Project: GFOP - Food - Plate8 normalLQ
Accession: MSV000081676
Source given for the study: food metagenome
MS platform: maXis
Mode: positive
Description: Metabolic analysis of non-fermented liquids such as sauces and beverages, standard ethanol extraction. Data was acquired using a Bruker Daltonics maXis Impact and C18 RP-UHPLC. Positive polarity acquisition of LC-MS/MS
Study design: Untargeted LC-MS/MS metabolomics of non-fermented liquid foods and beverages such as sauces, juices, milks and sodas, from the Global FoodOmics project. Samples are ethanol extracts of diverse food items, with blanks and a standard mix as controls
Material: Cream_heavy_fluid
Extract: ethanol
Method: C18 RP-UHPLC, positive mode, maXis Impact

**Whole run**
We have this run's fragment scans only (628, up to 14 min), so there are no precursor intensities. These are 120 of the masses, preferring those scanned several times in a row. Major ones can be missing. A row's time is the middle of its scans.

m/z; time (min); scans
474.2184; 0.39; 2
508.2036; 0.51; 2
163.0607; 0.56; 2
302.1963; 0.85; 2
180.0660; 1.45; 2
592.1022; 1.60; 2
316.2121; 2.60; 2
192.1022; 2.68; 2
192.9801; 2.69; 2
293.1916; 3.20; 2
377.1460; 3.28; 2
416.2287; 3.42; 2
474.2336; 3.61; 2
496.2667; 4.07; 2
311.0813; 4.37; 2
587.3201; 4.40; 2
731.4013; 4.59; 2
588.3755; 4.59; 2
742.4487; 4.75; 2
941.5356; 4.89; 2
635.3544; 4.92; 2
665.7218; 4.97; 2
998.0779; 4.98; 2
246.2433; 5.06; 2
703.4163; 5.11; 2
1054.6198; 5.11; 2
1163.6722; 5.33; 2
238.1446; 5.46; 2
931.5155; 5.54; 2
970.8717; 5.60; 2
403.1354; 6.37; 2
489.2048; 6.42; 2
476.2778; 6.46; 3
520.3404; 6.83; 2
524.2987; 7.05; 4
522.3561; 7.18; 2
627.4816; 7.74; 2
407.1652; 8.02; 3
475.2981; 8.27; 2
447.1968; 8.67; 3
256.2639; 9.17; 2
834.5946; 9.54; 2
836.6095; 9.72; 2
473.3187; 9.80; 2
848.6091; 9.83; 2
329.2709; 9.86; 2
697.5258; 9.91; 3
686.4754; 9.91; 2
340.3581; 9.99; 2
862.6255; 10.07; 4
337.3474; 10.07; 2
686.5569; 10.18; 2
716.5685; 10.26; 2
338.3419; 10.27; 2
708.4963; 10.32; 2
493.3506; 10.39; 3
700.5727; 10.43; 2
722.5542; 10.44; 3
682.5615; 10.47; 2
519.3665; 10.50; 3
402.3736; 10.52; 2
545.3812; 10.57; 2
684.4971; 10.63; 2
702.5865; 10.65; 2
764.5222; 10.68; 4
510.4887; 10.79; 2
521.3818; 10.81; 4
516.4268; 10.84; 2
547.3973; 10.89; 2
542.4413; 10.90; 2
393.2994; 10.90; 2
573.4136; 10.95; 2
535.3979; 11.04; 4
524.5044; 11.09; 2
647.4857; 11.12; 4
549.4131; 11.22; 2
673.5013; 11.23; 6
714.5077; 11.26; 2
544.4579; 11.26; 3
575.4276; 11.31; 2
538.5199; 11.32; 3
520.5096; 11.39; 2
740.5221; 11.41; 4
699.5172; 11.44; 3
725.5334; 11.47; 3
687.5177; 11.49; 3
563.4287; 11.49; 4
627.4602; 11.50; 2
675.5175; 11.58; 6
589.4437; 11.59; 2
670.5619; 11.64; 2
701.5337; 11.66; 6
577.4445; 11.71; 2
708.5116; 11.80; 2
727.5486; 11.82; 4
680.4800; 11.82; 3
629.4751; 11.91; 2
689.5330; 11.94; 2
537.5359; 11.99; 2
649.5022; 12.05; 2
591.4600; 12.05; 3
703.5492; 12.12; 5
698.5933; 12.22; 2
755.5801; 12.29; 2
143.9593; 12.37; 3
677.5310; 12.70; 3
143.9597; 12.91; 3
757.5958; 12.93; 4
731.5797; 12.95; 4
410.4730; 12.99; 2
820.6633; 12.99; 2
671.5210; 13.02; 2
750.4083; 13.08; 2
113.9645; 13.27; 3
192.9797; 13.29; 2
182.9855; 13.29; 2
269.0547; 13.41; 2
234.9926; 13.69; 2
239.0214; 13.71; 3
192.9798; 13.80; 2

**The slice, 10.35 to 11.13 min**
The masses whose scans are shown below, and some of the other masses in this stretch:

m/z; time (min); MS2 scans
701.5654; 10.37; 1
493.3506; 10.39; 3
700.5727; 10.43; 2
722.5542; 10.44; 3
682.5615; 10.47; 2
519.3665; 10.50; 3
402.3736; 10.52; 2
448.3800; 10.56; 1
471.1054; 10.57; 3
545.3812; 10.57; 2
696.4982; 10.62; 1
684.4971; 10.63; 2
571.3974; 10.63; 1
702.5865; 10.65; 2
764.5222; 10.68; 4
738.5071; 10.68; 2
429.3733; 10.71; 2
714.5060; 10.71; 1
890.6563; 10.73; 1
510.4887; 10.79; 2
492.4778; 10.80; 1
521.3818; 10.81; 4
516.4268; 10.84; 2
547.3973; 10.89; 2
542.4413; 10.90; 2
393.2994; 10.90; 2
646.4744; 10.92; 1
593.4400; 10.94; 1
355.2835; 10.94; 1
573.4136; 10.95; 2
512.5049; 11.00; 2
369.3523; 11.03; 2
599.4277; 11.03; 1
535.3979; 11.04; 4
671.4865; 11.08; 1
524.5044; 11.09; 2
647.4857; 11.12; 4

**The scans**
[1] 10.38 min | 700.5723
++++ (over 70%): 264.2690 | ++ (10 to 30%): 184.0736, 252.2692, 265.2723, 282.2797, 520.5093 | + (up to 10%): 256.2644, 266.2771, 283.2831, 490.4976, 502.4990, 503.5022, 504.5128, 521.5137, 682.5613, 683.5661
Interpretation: Fragments are those of a hexosylceramide. Mass fits HexCer 18:1;O2/16:0, C40H77NO8, as [M+H]+. Double-bond positions are not determined.

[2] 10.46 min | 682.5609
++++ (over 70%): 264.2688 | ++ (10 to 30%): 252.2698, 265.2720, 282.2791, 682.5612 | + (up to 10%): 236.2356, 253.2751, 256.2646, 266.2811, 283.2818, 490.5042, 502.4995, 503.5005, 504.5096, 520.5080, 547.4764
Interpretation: Elutes with scan 1, and the two masses fit one molecule, C40H77NO8, as [M+H]+ there and [M+H-H2O]+ here. The ion is then C40H76NO7+.

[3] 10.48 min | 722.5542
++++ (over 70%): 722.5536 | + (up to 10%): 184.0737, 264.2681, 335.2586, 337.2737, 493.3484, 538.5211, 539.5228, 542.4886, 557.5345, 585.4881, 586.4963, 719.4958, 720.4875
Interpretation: Appears at about the same time as scan 1, and together they fit one molecule, C40H77NO8, as [M+H]+ there and [M+Na]+ here. From this scan alone: Tentative formulas, best first: C40H77NNaO8+ 0.23.

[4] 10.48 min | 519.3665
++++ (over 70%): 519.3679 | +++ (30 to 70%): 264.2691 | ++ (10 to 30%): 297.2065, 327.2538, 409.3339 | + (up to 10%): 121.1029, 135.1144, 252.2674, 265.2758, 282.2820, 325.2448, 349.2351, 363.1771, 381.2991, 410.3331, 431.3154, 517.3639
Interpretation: Ion formula C29H52NaO6+; adduct and structure open. A better scan would help confirm this.

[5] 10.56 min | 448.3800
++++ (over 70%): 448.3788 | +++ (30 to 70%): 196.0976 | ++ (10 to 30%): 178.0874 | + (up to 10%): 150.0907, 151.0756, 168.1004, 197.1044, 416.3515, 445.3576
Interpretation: Tentative formulas, best first: C28H50NO3+ 0.34.

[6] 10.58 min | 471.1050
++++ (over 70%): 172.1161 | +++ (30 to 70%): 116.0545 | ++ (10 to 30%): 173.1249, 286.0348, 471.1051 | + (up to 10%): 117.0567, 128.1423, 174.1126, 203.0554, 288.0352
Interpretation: Probably not a sample metabolite as such: aluminium adduct ion, AlC17H25O12Na+. (p = 0.61)

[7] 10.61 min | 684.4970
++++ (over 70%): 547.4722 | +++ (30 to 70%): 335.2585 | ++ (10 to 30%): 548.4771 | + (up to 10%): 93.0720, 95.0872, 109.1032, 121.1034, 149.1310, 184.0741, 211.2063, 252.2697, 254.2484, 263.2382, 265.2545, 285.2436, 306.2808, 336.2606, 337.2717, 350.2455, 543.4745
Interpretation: Best ion formula, uncertain: C38H71NO7P+.

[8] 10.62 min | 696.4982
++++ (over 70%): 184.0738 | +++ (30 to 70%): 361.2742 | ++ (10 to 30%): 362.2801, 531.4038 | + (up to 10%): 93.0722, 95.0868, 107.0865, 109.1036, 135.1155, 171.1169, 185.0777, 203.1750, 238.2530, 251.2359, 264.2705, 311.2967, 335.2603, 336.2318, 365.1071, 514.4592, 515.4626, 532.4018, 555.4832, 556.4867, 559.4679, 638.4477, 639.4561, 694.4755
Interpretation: Ion formula C39H71NO7P+; adduct and structure open. (p = 0.94) Likely class: Glycerophospholipids.

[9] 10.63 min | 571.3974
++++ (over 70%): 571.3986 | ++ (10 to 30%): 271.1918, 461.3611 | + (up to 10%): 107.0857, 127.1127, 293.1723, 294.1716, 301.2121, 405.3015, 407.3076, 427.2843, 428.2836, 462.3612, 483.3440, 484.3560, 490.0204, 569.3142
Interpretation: Best ion formula, uncertain: C33H56NaO6+.

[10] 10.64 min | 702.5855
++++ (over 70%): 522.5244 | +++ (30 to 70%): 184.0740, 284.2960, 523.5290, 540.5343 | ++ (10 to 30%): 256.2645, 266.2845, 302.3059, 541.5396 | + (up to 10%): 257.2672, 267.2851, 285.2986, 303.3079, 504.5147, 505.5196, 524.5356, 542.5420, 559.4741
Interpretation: Precursor loses C6H10O5 to 540.5343, C6H12O6 to 522.5244.

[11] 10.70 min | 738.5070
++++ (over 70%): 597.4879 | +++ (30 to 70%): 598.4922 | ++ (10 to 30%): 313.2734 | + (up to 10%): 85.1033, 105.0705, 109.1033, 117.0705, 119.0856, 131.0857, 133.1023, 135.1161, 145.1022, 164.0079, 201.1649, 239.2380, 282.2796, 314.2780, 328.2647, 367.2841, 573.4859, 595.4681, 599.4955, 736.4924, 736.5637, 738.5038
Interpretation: PE 36:5, C41H72NO8P, [M+H]+; phosphatidylethanolamine by its class-specific fragments.

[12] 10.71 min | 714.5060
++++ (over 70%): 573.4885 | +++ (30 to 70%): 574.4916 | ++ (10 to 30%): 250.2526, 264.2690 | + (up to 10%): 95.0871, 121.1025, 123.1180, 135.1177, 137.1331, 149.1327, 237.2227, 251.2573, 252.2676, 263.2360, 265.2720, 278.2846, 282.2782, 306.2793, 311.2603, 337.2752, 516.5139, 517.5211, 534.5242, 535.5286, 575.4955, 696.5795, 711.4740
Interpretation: phosphatidylethanolamine; PE 34:3; C39H72NO8P; [M+H]+. Sum composition; the individual chains are not resolved.

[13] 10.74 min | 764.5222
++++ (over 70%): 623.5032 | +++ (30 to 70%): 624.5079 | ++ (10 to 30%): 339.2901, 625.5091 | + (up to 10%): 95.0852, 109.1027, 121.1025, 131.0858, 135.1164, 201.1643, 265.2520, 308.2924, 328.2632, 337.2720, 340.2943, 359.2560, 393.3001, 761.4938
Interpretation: Fragments are those of a phosphatidylethanolamine. Mass fits PE 38:6, C43H74NO8P, as [M+H]+. Sum composition; the individual chains are not resolved.

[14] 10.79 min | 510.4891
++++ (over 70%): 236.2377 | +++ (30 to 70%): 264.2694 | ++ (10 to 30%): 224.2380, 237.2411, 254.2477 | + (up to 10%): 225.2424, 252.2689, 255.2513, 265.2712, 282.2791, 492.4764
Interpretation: Level 3: Cer 32:1;O2 | C32H63NO3 | [M+H]+.

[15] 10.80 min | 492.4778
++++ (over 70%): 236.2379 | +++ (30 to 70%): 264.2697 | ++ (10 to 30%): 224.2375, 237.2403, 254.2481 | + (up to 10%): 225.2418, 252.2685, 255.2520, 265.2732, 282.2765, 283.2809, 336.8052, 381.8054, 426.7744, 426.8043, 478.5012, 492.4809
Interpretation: Appears at about the same time as scan 14, and the two masses fit one molecule, C32H63NO3, as [M+H]+ there and [M+H-H2O]+ here. [M+H-H2O]+ of Cer 32:1;O2, C32H63NO3 (rule-based lipid annotation). Sum composition; the individual chains are not resolved.

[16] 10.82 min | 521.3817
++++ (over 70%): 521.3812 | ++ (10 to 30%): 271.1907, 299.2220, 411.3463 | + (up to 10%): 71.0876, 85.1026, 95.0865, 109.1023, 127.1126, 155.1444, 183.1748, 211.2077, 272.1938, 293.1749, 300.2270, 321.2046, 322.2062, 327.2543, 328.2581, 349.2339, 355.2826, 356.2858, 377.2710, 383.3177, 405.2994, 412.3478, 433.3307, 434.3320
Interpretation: Likely formula C29H54O6 ([M+Na]+, ion C29H54NaO6+). (p = 0.98) Likely class: Glycerolipids.

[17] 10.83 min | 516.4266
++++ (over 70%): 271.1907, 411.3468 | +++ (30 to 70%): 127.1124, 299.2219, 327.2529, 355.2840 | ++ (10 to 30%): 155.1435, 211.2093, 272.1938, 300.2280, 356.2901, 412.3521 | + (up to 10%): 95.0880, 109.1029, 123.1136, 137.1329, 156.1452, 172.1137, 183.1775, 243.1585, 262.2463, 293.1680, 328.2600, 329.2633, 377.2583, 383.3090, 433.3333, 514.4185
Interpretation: Comes out with scan 16, and together they fit one molecule, C29H54O6, as [M+Na]+ there and [M+NH4]+ here. The ion is then C29H58NO6+.

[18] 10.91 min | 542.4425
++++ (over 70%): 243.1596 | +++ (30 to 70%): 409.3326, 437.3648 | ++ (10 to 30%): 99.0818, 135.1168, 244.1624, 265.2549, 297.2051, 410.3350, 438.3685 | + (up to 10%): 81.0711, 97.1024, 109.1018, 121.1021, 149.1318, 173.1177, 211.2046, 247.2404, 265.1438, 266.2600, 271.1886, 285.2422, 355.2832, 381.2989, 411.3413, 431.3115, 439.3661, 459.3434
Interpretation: Best ion formula, uncertain: C31H60NO6+.

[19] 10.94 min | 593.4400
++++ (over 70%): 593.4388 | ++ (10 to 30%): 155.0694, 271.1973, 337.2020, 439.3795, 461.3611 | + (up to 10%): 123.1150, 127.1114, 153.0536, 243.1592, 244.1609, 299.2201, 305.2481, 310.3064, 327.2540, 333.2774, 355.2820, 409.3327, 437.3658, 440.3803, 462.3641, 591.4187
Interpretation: Best ion formula, uncertain: C33H62NaO7+.

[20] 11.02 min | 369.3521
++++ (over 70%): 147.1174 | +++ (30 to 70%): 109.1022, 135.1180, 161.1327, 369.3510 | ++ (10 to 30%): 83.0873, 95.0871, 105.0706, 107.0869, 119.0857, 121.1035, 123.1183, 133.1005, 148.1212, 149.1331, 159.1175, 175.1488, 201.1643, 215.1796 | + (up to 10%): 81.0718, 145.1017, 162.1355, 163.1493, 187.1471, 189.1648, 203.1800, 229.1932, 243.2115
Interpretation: Tentatively Cholesterol, CC(C)CCCC(C)C1CCC2C3CC=C4CC(O)CCC4(C)C3CCC12C (C27H46O, [M+H-H2O]+). (p = 0.59). Likely class: Steroids and steroid derivatives.
Candidates for C27H46O [M+H-H2O]+, with the chance of each:
59% Cholesterol, CC(C)CCCC(C)C1CCC2C3CC=C4CC(O)CCC4(C)C3CCC12C
41% other

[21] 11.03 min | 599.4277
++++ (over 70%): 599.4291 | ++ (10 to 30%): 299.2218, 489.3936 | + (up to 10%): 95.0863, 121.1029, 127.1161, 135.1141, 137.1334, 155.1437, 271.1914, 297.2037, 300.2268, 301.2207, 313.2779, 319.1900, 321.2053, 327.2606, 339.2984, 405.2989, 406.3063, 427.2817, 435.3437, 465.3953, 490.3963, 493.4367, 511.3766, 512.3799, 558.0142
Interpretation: Best ion formula, uncertain: C35H60NaO6+.

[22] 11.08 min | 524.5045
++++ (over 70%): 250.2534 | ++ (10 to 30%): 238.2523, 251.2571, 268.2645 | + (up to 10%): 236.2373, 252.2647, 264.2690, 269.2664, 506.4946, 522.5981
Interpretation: Likely formula C33H65NO3 ([M+H]+, ion C33H66NO3+). (p = 1.00) Likely class: Sphingolipids.

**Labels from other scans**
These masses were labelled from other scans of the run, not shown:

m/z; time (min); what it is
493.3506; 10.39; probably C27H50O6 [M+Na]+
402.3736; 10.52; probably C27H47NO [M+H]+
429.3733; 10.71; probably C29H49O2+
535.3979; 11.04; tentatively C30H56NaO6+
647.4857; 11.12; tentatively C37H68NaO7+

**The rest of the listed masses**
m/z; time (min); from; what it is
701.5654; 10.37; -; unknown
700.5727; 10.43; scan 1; HexCer 18:1;O2/16:0, C40H77NO8 [M+H]+
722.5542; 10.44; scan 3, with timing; probably [M+Na]+ of the molecule that gives 700.5727 (HexCer 18:1;O2/16:0)
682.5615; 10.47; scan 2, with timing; probably [M+H-H2O]+ of the molecule that gives 700.5727 (HexCer 18:1;O2/16:0)
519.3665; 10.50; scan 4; probably C29H52NaO6+
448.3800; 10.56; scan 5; unknown
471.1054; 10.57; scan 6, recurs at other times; probably an aluminium adduct ion (perhaps background, or a peak's tail)
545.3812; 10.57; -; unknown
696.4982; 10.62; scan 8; C39H71NO7P+
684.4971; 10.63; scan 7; tentatively C38H71NO7P+
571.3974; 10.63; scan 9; tentatively C33H56NaO6+
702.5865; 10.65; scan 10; unknown
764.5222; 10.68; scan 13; PE 38:6, C43H74NO8P [M+H]+
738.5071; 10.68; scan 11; PE 36:5, C41H72NO8P [M+H]+
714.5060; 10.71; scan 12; PE 34:3, C39H72NO8P [M+H]+
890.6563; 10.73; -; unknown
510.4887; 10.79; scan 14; Cer 32:1;O2, C32H63NO3 [M+H]+
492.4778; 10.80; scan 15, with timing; probably [M+H-H2O]+ of the molecule that gives 510.4887 (Cer 32:1;O2)
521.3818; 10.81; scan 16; probably C29H54O6 [M+Na]+
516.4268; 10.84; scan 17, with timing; probably [M+NH4]+ of the molecule that gives 521.3818 (C29H54O6)
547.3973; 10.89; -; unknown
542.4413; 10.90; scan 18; tentatively C31H60NO6+
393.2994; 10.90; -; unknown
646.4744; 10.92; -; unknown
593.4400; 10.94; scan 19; tentatively C33H62NaO7+
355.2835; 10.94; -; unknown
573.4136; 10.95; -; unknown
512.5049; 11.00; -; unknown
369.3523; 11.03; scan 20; tentatively Cholesterol, C27H46O [M+H-H2O]+
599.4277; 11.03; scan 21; tentatively C35H60NaO6+
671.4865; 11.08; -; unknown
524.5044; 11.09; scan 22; probably C33H65NO3 [M+H]+

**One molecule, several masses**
- At 10.43 min, 3 masses probably come from one molecule, HexCer 18:1;O2/16:0 (C40H77NO8): 700.5727 [M+H]+, 722.5542 [M+Na]+ and 682.5615 [M+H-H2O]+.
- At 10.79 min, 2 masses probably come from one molecule, Cer 32:1;O2 (C32H63NO3): 510.4887 [M+H]+ and 492.4778 [M+H-H2O]+.
- At 10.81 min, 2 masses probably come from one molecule, C29H54O6: 521.3818 [M+Na]+ and 516.4268 [M+NH4]+.